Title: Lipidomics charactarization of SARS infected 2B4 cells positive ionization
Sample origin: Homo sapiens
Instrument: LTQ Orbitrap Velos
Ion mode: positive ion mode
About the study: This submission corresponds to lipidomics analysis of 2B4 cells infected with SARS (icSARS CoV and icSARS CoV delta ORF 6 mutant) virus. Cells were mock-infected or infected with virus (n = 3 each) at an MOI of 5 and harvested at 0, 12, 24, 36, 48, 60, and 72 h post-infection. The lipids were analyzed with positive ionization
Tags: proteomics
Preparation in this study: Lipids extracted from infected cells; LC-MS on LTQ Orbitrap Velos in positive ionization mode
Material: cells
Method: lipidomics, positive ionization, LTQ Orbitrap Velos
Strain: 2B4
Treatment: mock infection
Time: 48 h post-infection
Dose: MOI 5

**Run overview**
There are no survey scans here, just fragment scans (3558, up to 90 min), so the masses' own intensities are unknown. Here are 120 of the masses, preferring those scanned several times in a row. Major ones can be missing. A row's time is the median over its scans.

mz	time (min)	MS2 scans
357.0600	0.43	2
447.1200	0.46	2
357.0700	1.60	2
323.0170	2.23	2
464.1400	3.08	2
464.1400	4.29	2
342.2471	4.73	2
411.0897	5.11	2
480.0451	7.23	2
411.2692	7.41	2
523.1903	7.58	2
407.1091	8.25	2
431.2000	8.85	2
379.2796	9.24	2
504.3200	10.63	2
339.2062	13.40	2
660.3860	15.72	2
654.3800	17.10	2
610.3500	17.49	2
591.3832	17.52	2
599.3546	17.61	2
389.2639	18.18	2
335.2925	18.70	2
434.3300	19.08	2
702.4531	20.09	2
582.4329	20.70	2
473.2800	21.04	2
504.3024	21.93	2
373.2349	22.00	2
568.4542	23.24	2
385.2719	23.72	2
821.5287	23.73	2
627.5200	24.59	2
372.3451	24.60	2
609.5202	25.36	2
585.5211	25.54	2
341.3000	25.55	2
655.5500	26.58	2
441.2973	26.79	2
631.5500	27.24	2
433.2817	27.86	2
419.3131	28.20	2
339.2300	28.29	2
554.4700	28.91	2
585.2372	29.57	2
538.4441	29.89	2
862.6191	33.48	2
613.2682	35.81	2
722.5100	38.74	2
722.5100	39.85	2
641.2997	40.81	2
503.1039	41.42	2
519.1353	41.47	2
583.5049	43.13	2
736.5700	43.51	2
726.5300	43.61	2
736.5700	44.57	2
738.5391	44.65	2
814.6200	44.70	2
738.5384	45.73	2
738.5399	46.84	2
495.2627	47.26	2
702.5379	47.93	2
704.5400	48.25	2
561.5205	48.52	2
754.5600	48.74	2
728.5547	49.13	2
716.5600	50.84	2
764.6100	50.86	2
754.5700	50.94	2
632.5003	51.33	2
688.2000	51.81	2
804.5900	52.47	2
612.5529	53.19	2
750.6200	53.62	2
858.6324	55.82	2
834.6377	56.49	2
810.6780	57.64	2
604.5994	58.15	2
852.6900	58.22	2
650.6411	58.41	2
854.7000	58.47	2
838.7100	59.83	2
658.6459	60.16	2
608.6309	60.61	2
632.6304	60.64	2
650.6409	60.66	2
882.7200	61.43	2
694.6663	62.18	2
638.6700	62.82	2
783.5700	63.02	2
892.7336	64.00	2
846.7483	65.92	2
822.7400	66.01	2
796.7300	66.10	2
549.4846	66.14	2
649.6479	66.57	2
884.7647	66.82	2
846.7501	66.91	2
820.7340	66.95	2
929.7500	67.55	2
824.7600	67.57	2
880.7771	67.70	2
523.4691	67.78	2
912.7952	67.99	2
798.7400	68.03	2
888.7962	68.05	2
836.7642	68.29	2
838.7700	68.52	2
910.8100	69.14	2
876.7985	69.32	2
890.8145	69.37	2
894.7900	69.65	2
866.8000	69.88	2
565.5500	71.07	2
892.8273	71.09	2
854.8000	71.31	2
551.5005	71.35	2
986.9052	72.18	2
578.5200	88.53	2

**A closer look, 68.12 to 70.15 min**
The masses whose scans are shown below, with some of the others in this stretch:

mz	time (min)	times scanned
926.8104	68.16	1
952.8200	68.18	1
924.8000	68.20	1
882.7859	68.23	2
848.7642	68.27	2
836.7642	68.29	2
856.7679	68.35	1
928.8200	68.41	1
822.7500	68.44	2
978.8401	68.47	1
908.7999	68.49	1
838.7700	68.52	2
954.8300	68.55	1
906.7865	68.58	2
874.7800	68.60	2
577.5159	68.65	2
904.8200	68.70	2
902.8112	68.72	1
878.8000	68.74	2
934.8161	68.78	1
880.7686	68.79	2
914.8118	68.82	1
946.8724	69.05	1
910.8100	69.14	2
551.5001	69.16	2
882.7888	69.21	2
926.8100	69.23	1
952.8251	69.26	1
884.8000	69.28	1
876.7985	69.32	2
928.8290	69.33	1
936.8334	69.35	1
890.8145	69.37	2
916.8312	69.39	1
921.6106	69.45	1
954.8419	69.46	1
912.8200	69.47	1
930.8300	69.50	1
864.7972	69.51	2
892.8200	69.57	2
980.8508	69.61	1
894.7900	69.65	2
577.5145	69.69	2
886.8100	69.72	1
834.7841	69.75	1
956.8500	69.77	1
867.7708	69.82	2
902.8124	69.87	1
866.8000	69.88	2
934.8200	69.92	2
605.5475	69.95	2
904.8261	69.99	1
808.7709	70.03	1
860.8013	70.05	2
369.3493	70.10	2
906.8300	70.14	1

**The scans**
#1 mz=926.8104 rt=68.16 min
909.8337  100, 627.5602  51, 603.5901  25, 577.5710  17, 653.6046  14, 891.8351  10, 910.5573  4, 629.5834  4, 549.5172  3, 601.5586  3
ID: Ion formula probably C59H108NO6+.

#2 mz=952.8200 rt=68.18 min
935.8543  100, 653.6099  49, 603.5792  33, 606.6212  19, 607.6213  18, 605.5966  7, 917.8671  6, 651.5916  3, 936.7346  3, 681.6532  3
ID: Ion formula probably C61H108NO6+. What was isolated is the M+2 isotope of that ion.

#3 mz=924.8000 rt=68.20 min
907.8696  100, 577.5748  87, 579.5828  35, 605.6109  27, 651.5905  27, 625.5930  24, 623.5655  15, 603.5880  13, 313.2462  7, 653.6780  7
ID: Ion formula probably C59H106NO6+. This scan alone may not settle the call.

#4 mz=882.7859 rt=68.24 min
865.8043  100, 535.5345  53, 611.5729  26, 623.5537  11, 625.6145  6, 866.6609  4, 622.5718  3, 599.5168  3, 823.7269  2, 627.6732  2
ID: Ion formula probably C57H104NO5+. This scan alone may not settle the call. Some main peaks are unassigned, so the spectrum may be mixed.

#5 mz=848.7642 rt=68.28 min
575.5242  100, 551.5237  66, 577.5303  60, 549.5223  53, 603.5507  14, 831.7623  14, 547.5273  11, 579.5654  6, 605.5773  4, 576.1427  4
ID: The ion is C53H102NO6+. Likely class: Glycerolipids. This scan alone may not settle the call.
Peaks:
- 549.5223 C36H69O3+
- 575.5242 C37H69NO3+•
- 603.5507 C36H75O6+
- 831.7623 C53H101NO5+•

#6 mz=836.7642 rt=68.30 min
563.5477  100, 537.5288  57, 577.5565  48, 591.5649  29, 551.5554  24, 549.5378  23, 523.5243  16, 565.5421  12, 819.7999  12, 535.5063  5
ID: Ion formula probably C52H102NO6+. This scan alone may not settle the call.

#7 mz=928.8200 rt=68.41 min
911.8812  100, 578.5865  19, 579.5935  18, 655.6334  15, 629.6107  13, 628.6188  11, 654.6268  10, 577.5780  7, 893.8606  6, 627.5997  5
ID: Ion formula probably C59H108NO6+. What was isolated is the M+2 isotope of that ion.

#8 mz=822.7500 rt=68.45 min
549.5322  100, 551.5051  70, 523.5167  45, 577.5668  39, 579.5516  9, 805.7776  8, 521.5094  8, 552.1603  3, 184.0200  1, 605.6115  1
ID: The ion is C51H100NO6+. This scan alone may not settle the call.

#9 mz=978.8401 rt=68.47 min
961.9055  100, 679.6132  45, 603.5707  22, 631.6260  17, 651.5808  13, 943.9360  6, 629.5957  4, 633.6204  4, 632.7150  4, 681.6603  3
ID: Ion formula probably C63H112NO6+. This scan alone may not settle the call. Some main peaks are unassigned, so the spectrum may be mixed.

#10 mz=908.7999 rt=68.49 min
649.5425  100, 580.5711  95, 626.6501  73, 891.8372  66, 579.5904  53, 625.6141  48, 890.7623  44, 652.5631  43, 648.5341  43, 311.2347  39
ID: Ion formula probably C59H106NO5+. This scan alone may not settle the call.

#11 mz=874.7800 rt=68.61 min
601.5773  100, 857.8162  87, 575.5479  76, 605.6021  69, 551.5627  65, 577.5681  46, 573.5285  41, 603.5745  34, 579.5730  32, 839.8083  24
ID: The ion is C55H104NO6+. This scan alone may not settle the call.

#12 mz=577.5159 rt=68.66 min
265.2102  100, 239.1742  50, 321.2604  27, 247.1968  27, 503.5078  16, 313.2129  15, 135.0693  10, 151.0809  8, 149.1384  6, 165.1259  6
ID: Ion formula probably C37H69O4+. This scan alone may not settle the call.

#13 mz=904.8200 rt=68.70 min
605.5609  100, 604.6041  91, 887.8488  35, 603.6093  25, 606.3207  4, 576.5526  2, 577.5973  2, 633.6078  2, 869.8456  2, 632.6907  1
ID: Ion formula probably C57H108NO6+. What was isolated is the M+2 isotope of that ion.

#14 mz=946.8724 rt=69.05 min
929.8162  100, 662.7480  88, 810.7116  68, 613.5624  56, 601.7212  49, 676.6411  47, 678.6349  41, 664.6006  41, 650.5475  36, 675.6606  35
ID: Ion formula probably C60H116NO6+.

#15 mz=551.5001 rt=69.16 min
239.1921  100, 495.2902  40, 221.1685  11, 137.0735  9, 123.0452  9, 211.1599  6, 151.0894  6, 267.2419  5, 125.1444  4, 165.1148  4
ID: The ion is C35H67O4+. This scan alone may not settle the call.

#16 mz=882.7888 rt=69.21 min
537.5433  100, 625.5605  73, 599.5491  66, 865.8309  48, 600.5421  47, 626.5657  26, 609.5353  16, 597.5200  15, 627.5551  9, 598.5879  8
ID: Ion formula probably C57H104NO5+. This scan alone may not settle the call.

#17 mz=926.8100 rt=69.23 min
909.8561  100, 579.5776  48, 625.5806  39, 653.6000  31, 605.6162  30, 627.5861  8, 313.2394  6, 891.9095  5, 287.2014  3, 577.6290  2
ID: The ion is C59H108NO6+. This scan alone may not settle the call.

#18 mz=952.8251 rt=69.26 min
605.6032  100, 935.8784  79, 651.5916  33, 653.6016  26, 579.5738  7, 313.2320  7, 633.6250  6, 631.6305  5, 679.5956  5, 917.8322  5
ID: The ion is C61H110NO6+. This scan alone may not settle the call.

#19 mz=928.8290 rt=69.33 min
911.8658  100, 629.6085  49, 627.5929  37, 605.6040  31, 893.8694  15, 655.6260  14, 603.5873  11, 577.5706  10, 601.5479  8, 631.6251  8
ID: Ion formula probably C59H110NO6+.

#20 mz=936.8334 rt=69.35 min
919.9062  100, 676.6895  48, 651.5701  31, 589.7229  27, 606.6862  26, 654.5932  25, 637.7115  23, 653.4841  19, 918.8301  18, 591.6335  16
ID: Ion formula probably C61H110NO5+.

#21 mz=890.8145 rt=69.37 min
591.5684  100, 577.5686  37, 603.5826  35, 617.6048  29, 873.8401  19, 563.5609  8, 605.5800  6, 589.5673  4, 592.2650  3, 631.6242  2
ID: Ion formula probably C56H108NO6+. This scan alone may not settle the call.

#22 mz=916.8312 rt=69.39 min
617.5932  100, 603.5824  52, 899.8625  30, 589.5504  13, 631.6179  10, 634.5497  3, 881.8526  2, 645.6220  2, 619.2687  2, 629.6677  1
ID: Ion formula probably C58H110NO6+.

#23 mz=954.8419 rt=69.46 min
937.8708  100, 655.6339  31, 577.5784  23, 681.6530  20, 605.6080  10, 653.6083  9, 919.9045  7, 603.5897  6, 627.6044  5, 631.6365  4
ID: Ion formula probably C61H112NO6+. This scan alone may not settle the call. Some main peaks are unassigned, so the spectrum may be mixed.

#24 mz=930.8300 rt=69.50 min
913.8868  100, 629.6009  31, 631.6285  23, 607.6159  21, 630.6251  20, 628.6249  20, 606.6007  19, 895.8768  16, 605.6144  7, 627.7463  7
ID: Ion formula probably C59H110NO6+. What was isolated is the M+2 isotope of that ion.

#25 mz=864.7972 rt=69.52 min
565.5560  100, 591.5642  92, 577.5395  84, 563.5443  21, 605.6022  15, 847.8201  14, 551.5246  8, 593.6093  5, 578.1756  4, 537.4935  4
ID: Ion formula probably C54H106NO6+. This scan alone may not settle the call.

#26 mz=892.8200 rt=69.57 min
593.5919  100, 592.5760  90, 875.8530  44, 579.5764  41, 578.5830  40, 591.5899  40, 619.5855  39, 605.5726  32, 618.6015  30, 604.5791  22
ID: Ion formula probably C56H108NO6+. What was isolated is the M+2 isotope of that ion.

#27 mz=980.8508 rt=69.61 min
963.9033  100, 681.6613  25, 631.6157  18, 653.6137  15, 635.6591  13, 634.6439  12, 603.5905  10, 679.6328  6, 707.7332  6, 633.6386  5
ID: Ion formula probably C63H112NO6+. What was isolated is the M+2 isotope of that ion.

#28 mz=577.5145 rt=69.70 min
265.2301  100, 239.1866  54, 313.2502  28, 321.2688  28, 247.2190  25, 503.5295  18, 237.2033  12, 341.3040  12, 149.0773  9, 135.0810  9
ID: The ion is C37H69O4+. This scan alone may not settle the call.

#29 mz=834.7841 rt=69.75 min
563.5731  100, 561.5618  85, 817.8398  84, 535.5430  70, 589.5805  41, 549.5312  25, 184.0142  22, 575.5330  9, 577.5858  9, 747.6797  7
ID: The ion is C53H104NO5+. This scan alone may not settle the call.

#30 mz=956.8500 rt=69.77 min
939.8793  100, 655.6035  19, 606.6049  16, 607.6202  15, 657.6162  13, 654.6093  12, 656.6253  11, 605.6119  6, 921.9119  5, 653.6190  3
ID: Ion formula probably C61H112NO6+. What was isolated is the M+2 isotope of that ion.

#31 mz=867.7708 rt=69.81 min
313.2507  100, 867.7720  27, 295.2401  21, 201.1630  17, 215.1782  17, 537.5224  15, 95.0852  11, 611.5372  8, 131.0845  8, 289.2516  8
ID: By mass alone: 131.0845 C10H11+, 95.0852 C7H11+. Formula: undetermined. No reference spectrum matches.

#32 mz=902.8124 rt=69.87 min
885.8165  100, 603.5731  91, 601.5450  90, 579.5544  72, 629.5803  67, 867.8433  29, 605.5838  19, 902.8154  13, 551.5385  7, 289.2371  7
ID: Ion formula probably C57H108NO6+.

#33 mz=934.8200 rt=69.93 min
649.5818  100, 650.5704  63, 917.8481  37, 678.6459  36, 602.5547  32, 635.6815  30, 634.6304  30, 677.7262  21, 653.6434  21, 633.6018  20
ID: Ion formula probably C61H108NO5+. Another ion of the same compound would help confirm this.

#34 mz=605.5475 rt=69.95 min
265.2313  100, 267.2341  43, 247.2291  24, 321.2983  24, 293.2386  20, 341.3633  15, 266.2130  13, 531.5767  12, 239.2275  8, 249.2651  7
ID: The ion is C39H73O4+. This scan alone may not settle the call.

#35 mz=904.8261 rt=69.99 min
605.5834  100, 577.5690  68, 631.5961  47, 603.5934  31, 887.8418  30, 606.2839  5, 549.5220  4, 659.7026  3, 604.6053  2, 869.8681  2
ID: Ion formula probably C57H110NO6+.

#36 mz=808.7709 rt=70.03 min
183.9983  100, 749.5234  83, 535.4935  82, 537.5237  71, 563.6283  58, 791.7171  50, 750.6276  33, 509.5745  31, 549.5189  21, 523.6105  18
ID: Ion formula probably C51H102NO5+.

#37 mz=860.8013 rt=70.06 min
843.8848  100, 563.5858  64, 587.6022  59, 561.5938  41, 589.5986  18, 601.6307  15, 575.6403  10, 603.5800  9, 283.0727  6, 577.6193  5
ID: Ion formula probably C55H106NO5+. This scan alone may not settle the call.

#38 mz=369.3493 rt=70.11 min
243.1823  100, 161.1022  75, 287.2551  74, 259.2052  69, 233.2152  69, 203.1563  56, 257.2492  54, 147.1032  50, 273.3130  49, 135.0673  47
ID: The ion is C27H45+. This scan alone may not settle the call. Some main peaks are unassigned, so the spectrum may be mixed.

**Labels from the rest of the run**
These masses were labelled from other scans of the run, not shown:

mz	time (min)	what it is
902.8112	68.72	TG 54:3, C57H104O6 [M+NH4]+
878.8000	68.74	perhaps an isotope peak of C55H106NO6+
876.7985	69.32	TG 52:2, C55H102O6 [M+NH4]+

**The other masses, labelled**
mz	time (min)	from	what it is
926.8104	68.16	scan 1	tentatively C59H108NO6+
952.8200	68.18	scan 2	perhaps an isotope peak of C61H108NO6+
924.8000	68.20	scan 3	tentatively C59H106NO6+
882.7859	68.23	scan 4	tentatively C57H104NO5+ (the spectrum may be mixed)
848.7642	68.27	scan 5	probably C53H102NO6+
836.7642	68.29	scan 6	tentatively C52H102NO6+
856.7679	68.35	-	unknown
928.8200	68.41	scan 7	perhaps an isotope peak of C59H108NO6+
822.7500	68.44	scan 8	probably C51H100NO6+
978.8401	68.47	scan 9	tentatively C63H112NO6+ (the spectrum may be mixed)
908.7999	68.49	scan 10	tentatively C59H106NO5+
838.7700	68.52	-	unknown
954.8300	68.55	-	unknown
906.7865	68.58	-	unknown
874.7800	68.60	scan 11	probably C55H104NO6+
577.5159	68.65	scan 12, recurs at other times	tentatively C37H69O4+ (perhaps background, or a peak's tail)
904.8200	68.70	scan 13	perhaps an isotope peak of C57H108NO6+
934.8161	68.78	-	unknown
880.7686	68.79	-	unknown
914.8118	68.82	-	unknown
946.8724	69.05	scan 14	tentatively C60H116NO6+
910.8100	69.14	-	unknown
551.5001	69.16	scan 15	probably C35H67O4+
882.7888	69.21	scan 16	tentatively C57H104NO5+
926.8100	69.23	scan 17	probably C59H108NO6+
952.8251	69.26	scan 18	probably C61H110NO6+
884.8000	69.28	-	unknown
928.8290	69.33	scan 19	tentatively C59H110NO6+
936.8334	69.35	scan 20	tentatively C61H110NO5+
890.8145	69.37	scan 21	tentatively C56H108NO6+
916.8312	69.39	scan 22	tentatively C58H110NO6+
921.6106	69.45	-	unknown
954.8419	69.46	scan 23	tentatively C61H112NO6+ (the spectrum may be mixed)
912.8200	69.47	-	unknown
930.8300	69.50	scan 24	perhaps an isotope peak of C59H110NO6+
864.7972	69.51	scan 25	tentatively C54H106NO6+
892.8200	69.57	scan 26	perhaps an isotope peak of C56H108NO6+
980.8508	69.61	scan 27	perhaps an isotope peak of C63H112NO6+
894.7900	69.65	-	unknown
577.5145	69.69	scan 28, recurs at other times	probably C37H69O4+ (perhaps background, or a peak's tail)
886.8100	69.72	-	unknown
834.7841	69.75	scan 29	probably C53H104NO5+
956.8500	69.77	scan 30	perhaps an isotope peak of C61H112NO6+
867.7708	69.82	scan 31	unknown
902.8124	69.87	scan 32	tentatively C57H108NO6+
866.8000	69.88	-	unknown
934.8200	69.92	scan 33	tentatively C61H108NO5+
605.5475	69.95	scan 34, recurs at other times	probably C39H73O4+ (perhaps background, or a peak's tail)
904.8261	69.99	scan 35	tentatively C57H110NO6+
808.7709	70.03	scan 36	tentatively C51H102NO5+
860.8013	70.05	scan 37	tentatively C55H106NO5+
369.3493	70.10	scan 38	probably C27H45+ (the spectrum may be mixed)
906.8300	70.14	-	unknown